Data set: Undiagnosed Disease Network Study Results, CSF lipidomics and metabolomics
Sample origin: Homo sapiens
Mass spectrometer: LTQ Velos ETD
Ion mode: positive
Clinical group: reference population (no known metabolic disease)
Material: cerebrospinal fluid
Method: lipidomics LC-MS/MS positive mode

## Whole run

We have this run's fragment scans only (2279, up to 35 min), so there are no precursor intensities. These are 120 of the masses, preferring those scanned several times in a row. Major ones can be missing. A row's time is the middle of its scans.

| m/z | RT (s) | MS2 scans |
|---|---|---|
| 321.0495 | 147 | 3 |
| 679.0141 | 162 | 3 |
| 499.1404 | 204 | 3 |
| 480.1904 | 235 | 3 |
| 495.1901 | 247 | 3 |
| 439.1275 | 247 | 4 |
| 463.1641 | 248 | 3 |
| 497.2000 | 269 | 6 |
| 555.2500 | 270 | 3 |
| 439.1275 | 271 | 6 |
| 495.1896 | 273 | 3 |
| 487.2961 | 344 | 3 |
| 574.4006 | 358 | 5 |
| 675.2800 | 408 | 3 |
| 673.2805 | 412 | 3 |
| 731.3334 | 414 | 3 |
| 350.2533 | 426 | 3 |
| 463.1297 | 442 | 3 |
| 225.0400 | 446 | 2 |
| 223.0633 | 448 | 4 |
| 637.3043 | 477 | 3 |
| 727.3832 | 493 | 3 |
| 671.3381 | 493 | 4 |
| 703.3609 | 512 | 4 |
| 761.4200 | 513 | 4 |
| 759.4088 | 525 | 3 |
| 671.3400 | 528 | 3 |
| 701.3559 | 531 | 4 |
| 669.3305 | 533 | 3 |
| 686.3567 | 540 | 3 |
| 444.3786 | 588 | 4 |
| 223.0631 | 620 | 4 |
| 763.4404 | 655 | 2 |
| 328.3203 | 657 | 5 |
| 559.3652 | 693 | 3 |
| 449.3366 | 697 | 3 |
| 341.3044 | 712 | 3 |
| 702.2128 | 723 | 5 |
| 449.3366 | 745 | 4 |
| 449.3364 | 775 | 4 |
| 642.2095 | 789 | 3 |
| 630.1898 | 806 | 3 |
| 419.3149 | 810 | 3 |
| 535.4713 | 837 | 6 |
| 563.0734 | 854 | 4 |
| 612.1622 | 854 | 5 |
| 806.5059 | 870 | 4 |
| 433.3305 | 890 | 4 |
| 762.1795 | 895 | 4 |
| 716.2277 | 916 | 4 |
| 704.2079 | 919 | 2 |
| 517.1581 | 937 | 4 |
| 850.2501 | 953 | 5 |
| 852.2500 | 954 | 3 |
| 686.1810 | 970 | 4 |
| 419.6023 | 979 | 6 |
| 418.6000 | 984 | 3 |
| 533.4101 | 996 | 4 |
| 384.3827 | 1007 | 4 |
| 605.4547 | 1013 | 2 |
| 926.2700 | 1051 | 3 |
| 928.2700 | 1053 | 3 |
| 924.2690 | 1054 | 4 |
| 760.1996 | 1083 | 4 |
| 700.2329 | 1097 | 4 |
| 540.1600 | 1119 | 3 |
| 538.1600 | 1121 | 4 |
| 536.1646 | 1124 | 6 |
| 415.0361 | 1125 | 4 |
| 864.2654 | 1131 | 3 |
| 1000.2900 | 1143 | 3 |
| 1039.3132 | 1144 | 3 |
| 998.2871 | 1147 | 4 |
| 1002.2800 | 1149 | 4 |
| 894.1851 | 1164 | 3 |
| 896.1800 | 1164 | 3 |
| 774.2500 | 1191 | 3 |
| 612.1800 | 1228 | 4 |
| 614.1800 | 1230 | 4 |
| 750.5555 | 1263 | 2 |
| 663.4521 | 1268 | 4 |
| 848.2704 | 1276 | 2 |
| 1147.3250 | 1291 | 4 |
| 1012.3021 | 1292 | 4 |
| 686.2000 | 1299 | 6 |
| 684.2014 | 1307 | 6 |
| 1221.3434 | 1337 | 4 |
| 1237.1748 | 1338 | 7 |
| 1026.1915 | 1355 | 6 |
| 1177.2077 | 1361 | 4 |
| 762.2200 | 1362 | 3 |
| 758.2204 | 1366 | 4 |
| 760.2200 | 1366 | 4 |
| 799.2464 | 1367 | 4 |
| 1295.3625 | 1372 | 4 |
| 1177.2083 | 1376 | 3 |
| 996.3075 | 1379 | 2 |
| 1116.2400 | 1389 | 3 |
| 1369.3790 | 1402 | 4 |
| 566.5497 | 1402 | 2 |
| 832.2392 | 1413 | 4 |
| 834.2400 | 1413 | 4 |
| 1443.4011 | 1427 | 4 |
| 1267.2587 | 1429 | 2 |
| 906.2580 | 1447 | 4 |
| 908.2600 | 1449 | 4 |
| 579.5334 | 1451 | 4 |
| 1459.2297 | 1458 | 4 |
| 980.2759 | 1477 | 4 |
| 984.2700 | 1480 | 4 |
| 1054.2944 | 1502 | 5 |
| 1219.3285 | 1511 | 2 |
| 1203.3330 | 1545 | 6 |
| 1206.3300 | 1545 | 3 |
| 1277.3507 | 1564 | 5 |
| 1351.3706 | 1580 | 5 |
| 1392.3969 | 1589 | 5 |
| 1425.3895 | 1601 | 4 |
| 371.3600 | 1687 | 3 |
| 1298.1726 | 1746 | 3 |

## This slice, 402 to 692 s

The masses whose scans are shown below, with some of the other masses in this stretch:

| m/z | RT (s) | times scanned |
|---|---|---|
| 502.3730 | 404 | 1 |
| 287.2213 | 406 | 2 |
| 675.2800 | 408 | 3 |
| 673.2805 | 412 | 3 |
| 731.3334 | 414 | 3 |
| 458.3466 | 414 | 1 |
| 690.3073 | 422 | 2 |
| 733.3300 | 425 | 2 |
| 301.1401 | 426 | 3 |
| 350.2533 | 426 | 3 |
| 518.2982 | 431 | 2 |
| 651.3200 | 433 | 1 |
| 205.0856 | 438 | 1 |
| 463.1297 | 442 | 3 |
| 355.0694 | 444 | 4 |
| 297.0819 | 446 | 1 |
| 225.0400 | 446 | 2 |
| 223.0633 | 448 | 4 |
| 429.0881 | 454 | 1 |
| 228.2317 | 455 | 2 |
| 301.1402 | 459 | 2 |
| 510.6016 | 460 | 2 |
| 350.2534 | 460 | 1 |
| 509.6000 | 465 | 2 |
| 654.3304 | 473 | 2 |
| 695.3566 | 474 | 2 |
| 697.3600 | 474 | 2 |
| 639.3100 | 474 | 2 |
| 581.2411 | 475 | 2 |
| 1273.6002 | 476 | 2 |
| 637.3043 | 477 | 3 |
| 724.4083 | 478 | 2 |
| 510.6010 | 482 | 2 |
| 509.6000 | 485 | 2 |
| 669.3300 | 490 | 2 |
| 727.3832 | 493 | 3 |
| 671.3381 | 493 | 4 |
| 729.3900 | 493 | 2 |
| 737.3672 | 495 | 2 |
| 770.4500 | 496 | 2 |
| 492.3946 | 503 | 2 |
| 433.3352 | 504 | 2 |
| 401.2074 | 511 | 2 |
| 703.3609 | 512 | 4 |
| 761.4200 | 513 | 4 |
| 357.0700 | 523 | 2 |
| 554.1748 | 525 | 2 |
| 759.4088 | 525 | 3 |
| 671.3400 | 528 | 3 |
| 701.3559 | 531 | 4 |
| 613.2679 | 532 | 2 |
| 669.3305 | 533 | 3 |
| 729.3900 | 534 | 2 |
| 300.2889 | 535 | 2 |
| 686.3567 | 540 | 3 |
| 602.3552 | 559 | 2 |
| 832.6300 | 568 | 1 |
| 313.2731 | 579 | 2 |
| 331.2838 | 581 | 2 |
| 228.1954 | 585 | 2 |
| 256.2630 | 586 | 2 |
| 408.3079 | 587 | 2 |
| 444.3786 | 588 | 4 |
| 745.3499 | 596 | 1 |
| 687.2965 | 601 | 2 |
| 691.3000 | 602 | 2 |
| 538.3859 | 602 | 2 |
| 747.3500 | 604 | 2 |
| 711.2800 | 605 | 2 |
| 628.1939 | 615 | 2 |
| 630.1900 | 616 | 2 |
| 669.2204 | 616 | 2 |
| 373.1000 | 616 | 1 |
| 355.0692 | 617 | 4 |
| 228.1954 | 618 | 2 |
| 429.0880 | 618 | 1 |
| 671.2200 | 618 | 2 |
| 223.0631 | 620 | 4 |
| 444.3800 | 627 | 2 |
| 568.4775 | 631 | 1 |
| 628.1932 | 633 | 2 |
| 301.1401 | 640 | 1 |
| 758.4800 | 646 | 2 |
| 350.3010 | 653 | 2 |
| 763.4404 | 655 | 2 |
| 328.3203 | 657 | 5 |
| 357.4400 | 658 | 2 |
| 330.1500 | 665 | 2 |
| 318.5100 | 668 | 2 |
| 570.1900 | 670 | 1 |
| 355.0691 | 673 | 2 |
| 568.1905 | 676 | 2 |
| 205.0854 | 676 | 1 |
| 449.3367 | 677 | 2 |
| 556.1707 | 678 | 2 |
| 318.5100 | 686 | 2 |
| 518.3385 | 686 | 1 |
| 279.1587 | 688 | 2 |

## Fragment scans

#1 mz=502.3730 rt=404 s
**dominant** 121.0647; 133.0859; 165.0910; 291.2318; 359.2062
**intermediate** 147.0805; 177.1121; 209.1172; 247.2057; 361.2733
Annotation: Tentatively CCCCCCCCCc1ccc(OCCOCCOCCOCCOCCOCCO)cc1 or a related isomer (C27H48O7, [M+NH4]+).
Candidates for C27H48O7 [M+NH4]+, with the chance of each: CCCCCCCCCc1ccc(OCCOCCOCCOCCOCCOCCO)cc1 (0.37); CCCCCCC(C)(C)c1ccc(OCCOCCOCCOCCOCCOCCO)cc1 (0.29); CCC(C)CCC(CC)c1ccc(OCCOCCOCCOCCOCCOCCO)cc1 (0.04); something else (0.30)
Peak assignments: m/z 121.0647 C8H9O+; m/z 147.0805 C10H11O+; m/z 165.0910 C10H13O2+; m/z 209.1172 C12H17O3+; m/z 247.2057 C17H27O+; m/z 359.2062 C18H31O7+

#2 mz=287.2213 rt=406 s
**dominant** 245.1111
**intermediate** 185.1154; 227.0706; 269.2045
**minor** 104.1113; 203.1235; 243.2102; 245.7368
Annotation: The ion is C16H31O4+. A better scan would help confirm this. Some main peaks are unassigned, so the spectrum may be mixed.

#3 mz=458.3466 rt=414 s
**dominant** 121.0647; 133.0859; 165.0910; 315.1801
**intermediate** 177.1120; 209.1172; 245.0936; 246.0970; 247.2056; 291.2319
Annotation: The ion is C25H48NO6+. A better scan would help confirm this.
Peak assignments: m/z 121.0647 C8H9O+; m/z 165.0910 C10H13O2+; m/z 209.1172 C12H17O3+; m/z 246.0970 C10H16NO6+; m/z 247.2056 C17H27O+; m/z 315.1801 C16H27O6+

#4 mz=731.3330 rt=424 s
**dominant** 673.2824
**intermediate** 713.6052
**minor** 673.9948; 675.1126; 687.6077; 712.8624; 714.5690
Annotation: No annotation.

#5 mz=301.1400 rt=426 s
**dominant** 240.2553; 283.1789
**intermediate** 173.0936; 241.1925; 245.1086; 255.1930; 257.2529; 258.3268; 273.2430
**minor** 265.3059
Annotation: The ion is C16H22NaO4+. This ion alone may not settle the call.

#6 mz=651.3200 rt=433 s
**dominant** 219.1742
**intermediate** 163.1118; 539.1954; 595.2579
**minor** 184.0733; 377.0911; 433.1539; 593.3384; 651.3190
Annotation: Precursor loses C4H8 to 595.2579. Tentative formulas, best first: C30H51O15+, score 0.33.

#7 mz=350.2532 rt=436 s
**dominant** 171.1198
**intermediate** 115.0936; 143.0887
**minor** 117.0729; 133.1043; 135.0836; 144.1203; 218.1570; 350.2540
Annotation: Tentative formulas, best first: C21H36NOS+, score 0.51. Top candidate: [M+H]+ of C21H35NOS. Assuming C21H36NOS+: assigned ions: 218.1570 C11H24NOS+, 171.1198 C10H19S+, 143.0887 C8H15S+, 133.1043 C7H17S+, 117.0729 C6H13S+.

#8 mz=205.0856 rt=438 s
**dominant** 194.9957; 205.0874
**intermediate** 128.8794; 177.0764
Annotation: Ion formula probably C12H13O3+. A better scan would help confirm this.

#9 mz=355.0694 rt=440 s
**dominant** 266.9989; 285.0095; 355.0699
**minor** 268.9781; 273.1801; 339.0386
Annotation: Likely siloxane background ion.

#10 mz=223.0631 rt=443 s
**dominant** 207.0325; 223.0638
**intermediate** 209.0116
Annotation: Likely siloxane background ion.

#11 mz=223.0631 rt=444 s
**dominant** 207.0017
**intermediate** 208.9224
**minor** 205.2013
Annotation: Likely siloxane background ion. A better scan would help confirm this.

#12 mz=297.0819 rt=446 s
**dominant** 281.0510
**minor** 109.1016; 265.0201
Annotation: Likely siloxane background ion. A better scan would help confirm this.

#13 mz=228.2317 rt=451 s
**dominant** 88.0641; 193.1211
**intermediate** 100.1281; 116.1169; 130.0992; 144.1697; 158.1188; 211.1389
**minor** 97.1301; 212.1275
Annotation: Ion formula probably C14H30NO+. A better scan would help confirm this. Some main peaks are unassigned, so the spectrum may be mixed.

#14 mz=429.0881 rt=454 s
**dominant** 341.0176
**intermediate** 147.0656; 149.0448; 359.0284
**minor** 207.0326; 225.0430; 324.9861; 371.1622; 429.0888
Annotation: Likely siloxane background ion.

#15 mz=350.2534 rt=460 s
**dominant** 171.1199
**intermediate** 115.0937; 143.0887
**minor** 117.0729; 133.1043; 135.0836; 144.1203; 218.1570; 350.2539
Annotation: Tentative formulas, best first: C21H36NOS+, score 0.40.

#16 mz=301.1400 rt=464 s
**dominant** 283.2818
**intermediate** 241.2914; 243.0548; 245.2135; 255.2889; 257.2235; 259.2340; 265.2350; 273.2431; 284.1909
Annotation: Ion formula probably C16H22NaO4+. This ion alone may not settle the call.

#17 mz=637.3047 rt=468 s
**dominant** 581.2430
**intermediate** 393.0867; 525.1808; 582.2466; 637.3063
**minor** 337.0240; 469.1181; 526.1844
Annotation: Ion formula probably C33H51O8P2+.
Peak assignments: m/z 393.0867 C15H23O8P2+; m/z 469.1181 C21H27O8P2+; m/z 525.1808 C25H35O8P2+; m/z 581.2430 C29H43O8P2+ (C4H8 lost); m/z 637.3063 C33H51O8P2+ precursor

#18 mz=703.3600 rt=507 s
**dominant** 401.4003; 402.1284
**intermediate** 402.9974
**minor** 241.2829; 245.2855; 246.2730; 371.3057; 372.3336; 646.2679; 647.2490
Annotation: Ion formula probably C35H59O10P2+. The selected precursor is its M+2 isotope peak.

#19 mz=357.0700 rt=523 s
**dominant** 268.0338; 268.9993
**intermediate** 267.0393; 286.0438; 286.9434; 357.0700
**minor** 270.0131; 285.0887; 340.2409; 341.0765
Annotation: Tentative formulas, best first: C13H19NaO8P+, score 0.09.

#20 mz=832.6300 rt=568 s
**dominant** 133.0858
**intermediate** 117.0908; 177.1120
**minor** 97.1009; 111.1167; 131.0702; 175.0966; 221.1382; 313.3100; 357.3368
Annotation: Tentatively CCCCCCCCCCCCCCCCOCCOCCOCCOCCOCCOCCOCCOCCOCCOCCOCCOCCOCCO or a related isomer (C42H86O14, [M+NH4]+).
Peak assignments: m/z 97.1009 C7H13+; m/z 111.1167 C8H15+; m/z 117.0908 C6H13O2+; m/z 131.0702 C6H11O3+; m/z 133.0858 C6H13O3+; m/z 175.0966 C8H15O4+; m/z 177.1120 C8H17O4+; m/z 221.1382 C10H21O5+; m/z 313.3100 C20H41O2+

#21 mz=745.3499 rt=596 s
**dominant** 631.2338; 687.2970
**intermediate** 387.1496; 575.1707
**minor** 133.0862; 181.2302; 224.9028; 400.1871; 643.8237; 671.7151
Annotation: No annotation.

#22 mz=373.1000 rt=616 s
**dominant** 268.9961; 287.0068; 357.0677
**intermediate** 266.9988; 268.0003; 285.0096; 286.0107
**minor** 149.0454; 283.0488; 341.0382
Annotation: Tentative formulas, best first: C16H18N2NaO7+, score 0.08.

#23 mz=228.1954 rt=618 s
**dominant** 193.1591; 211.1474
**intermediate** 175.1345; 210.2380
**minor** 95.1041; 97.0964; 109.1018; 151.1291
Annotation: Ion formula probably C13H26NO2+. A better scan would help confirm this.

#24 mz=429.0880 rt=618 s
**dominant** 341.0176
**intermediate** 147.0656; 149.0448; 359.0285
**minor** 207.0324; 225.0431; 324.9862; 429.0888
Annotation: Likely siloxane background ion.

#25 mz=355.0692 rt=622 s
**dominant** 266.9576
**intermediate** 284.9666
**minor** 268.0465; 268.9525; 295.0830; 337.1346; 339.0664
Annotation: Likely siloxane background ion. A better scan would help confirm this.

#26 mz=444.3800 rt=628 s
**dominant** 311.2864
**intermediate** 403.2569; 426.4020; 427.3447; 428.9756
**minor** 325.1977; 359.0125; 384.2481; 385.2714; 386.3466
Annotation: Likely siloxane background ion. A better scan would help confirm this.

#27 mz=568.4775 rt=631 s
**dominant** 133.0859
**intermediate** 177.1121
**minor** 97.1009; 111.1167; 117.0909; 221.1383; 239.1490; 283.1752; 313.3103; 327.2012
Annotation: Tentatively CCCCCCCCCCCCCCCCOCCOCCOCCOCCOCCOCCOCCO or a related isomer (C30H62O8, [M+NH4]+).
Peak assignments: m/z 97.1009 C7H13+; m/z 111.1167 C8H15+; m/z 117.0909 C6H13O2+; m/z 327.2012 C14H31O8+

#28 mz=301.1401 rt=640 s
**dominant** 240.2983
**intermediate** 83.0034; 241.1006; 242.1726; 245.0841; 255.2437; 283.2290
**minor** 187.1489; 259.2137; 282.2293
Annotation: The ion is C16H22NaO4+. This ion alone may not settle the call.

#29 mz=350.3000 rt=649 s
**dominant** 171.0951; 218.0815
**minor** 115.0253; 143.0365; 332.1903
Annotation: The ion is C20H41NNaO2+. This ion alone may not settle the call.

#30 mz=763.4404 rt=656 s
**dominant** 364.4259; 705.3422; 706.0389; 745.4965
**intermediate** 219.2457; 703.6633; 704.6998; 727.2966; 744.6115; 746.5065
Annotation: Ion formula probably C44H60N4NaO6+. This ion alone may not settle the call.

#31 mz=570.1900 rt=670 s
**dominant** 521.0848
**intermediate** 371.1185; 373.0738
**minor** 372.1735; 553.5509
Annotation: Ion formula probably C28H32N3O8S+. A better scan would help confirm this. Some main peaks are unassigned, so the spectrum may be mixed.

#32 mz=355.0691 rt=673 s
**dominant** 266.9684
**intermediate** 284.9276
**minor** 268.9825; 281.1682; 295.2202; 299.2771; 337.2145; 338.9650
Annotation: Likely siloxane background ion. A better scan would help confirm this.

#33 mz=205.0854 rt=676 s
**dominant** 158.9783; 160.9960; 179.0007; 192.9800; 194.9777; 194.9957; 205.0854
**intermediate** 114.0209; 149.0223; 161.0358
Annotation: Ion formula probably C12H13O3+. A better scan would help confirm this.

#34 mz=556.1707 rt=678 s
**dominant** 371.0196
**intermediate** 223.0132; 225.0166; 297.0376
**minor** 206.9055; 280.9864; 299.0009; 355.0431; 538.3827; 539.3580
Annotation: Likely siloxane background ion. A better scan would help confirm this.

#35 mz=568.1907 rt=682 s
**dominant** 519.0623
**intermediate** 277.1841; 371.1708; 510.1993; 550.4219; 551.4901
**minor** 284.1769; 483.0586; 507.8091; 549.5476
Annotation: Likely siloxane background ion. A better scan would help confirm this.

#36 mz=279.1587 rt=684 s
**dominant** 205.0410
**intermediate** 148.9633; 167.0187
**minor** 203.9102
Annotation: The ion is C16H23O4+. A better scan would help confirm this. Some main peaks are unassigned, so the spectrum may be mixed.

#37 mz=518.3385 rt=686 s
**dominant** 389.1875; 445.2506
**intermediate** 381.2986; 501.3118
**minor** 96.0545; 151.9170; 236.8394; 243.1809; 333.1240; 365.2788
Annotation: Ion formula probably C30H49NO4P+. This ion alone may not settle the call.
Peak assignments: m/z 333.1240 C18H22O4P+; m/z 365.2788 C19H42O4P+; m/z 389.1875 C22H30O4P+; m/z 445.2506 C26H38O4P+ (C4H11N lost); m/z 501.3118 C30H46O4P+ (NH3 lost)

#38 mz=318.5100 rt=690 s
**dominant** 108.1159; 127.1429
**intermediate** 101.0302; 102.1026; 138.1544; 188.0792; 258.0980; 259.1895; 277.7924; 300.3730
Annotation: Low-mass fragments fit 102.1026 C4H12N3+.

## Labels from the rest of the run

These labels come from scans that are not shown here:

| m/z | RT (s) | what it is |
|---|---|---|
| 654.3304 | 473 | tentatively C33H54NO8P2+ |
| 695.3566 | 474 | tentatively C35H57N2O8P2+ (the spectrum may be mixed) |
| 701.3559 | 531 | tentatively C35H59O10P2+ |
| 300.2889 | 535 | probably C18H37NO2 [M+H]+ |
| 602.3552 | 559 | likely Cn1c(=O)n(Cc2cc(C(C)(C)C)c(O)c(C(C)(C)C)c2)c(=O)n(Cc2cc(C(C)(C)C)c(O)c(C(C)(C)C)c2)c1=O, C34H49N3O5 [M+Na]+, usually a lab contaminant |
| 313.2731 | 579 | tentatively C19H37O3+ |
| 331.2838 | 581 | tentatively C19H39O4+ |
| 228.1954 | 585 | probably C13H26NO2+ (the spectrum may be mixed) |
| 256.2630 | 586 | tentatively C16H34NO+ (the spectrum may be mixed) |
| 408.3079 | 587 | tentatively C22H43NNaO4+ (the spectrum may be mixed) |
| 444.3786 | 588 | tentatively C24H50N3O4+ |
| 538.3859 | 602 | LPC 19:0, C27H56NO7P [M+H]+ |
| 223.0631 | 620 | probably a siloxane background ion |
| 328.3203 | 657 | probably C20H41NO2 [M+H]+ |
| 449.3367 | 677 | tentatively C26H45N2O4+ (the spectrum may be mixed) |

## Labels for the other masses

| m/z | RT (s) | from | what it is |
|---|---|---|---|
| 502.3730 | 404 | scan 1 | tentatively CCCCCCCCCc1ccc(OCCOCCOCCOCCOCCOCCO)cc1 or an isomer, C27H48O7 [M+NH4]+, usually a lab contaminant |
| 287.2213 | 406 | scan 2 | probably C16H31O4+ (the spectrum may be mixed) |
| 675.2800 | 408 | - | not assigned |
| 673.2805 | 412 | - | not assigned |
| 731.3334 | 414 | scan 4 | not assigned |
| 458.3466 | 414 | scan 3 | probably C25H48NO6+, in a PEG-type series, so probably a contaminant |
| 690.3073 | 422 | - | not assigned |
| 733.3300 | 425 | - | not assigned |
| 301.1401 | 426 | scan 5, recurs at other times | probably C16H22NaO4+ (perhaps background, or a peak's tail) |
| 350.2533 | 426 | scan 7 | not assigned |
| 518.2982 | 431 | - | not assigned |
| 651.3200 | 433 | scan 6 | not assigned |
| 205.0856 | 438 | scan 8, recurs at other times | tentatively C12H13O3+ (perhaps background, or a peak's tail) |
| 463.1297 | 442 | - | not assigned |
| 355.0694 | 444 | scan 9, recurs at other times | probably a siloxane background ion (perhaps background, or a peak's tail) |
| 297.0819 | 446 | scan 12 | probably a siloxane background ion |
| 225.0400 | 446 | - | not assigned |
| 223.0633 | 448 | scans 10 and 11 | probably a siloxane background ion |
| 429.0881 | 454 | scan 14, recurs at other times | probably a siloxane background ion (perhaps background, or a peak's tail) |
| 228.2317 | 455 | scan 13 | tentatively C14H30NO+ (the spectrum may be mixed) |
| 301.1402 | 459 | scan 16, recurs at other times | tentatively C16H22NaO4+ (perhaps background, or a peak's tail) |
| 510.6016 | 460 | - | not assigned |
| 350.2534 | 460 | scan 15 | not assigned |
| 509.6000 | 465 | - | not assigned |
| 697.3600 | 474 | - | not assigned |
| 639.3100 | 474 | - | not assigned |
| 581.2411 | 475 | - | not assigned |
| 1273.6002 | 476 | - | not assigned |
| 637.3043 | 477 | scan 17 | tentatively C33H51O8P2+ |
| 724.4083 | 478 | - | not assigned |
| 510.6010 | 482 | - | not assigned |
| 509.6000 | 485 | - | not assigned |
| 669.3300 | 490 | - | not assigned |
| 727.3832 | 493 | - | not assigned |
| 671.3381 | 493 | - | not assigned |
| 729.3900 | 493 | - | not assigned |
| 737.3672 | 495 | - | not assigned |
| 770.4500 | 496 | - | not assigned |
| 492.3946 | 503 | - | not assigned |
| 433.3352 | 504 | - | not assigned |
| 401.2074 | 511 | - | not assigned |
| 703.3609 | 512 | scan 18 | perhaps an isotope peak of C35H59O10P2+ |
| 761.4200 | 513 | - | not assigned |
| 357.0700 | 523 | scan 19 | not assigned |
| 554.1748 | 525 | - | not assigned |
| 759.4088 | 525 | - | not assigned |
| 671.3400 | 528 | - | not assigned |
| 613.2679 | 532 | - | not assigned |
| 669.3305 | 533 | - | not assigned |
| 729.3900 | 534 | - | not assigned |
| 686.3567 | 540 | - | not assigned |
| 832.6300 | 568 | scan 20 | tentatively CCCCCCCCCCCCCCCCOCCOCCOCCOCCOCCOCCOCCOCCOCCOCCOCCOCCOCCO or an isomer, C42H86O14 [M+NH4]+, usually a lab contaminant |
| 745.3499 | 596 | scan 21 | not assigned |
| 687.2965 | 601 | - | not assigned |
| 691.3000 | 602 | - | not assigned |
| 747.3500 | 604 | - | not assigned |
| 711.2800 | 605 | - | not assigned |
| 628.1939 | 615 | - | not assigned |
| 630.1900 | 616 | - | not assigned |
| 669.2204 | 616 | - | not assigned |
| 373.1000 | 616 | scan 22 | not assigned |
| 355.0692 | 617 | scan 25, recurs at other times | probably a siloxane background ion (perhaps background, or a peak's tail) |
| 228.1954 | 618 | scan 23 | tentatively C13H26NO2+ |
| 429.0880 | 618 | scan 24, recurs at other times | probably a siloxane background ion (perhaps background, or a peak's tail) |
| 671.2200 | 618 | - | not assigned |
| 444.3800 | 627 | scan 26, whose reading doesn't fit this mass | not assigned |
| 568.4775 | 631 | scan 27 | tentatively CCCCCCCCCCCCCCCCOCCOCCOCCOCCOCCOCCOCCO or an isomer, C30H62O8 [M+NH4]+, usually a lab contaminant |
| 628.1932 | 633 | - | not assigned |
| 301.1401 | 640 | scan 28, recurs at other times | probably C16H22NaO4+ (perhaps background, or a peak's tail) |
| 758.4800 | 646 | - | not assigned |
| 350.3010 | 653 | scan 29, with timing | probably [M+Na]+ of the molecule that gives 328.3203 (C20H41NO2) |
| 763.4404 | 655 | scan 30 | tentatively C44H60N4NaO6+ |
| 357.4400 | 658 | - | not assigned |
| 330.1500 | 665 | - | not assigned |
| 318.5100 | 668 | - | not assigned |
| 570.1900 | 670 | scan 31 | tentatively C28H32N3O8S+ (the spectrum may be mixed) |
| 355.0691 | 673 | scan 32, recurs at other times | probably a siloxane background ion (perhaps background, or a peak's tail) |
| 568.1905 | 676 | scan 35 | probably a siloxane background ion |
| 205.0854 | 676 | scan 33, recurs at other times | tentatively C12H13O3+ (perhaps background, or a peak's tail) |
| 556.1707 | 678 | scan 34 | probably a siloxane background ion |
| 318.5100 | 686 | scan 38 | not assigned |
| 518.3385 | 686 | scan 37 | tentatively C30H49NO4P+ |
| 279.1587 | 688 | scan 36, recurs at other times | probably C16H23O4+ (the spectrum may be mixed) (perhaps background, or a peak's tail) |

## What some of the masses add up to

- At 657 s, 2 masses probably come from one molecule, C20H41NO2: 328.3203 [M+H]+ and 350.3010 [M+Na]+.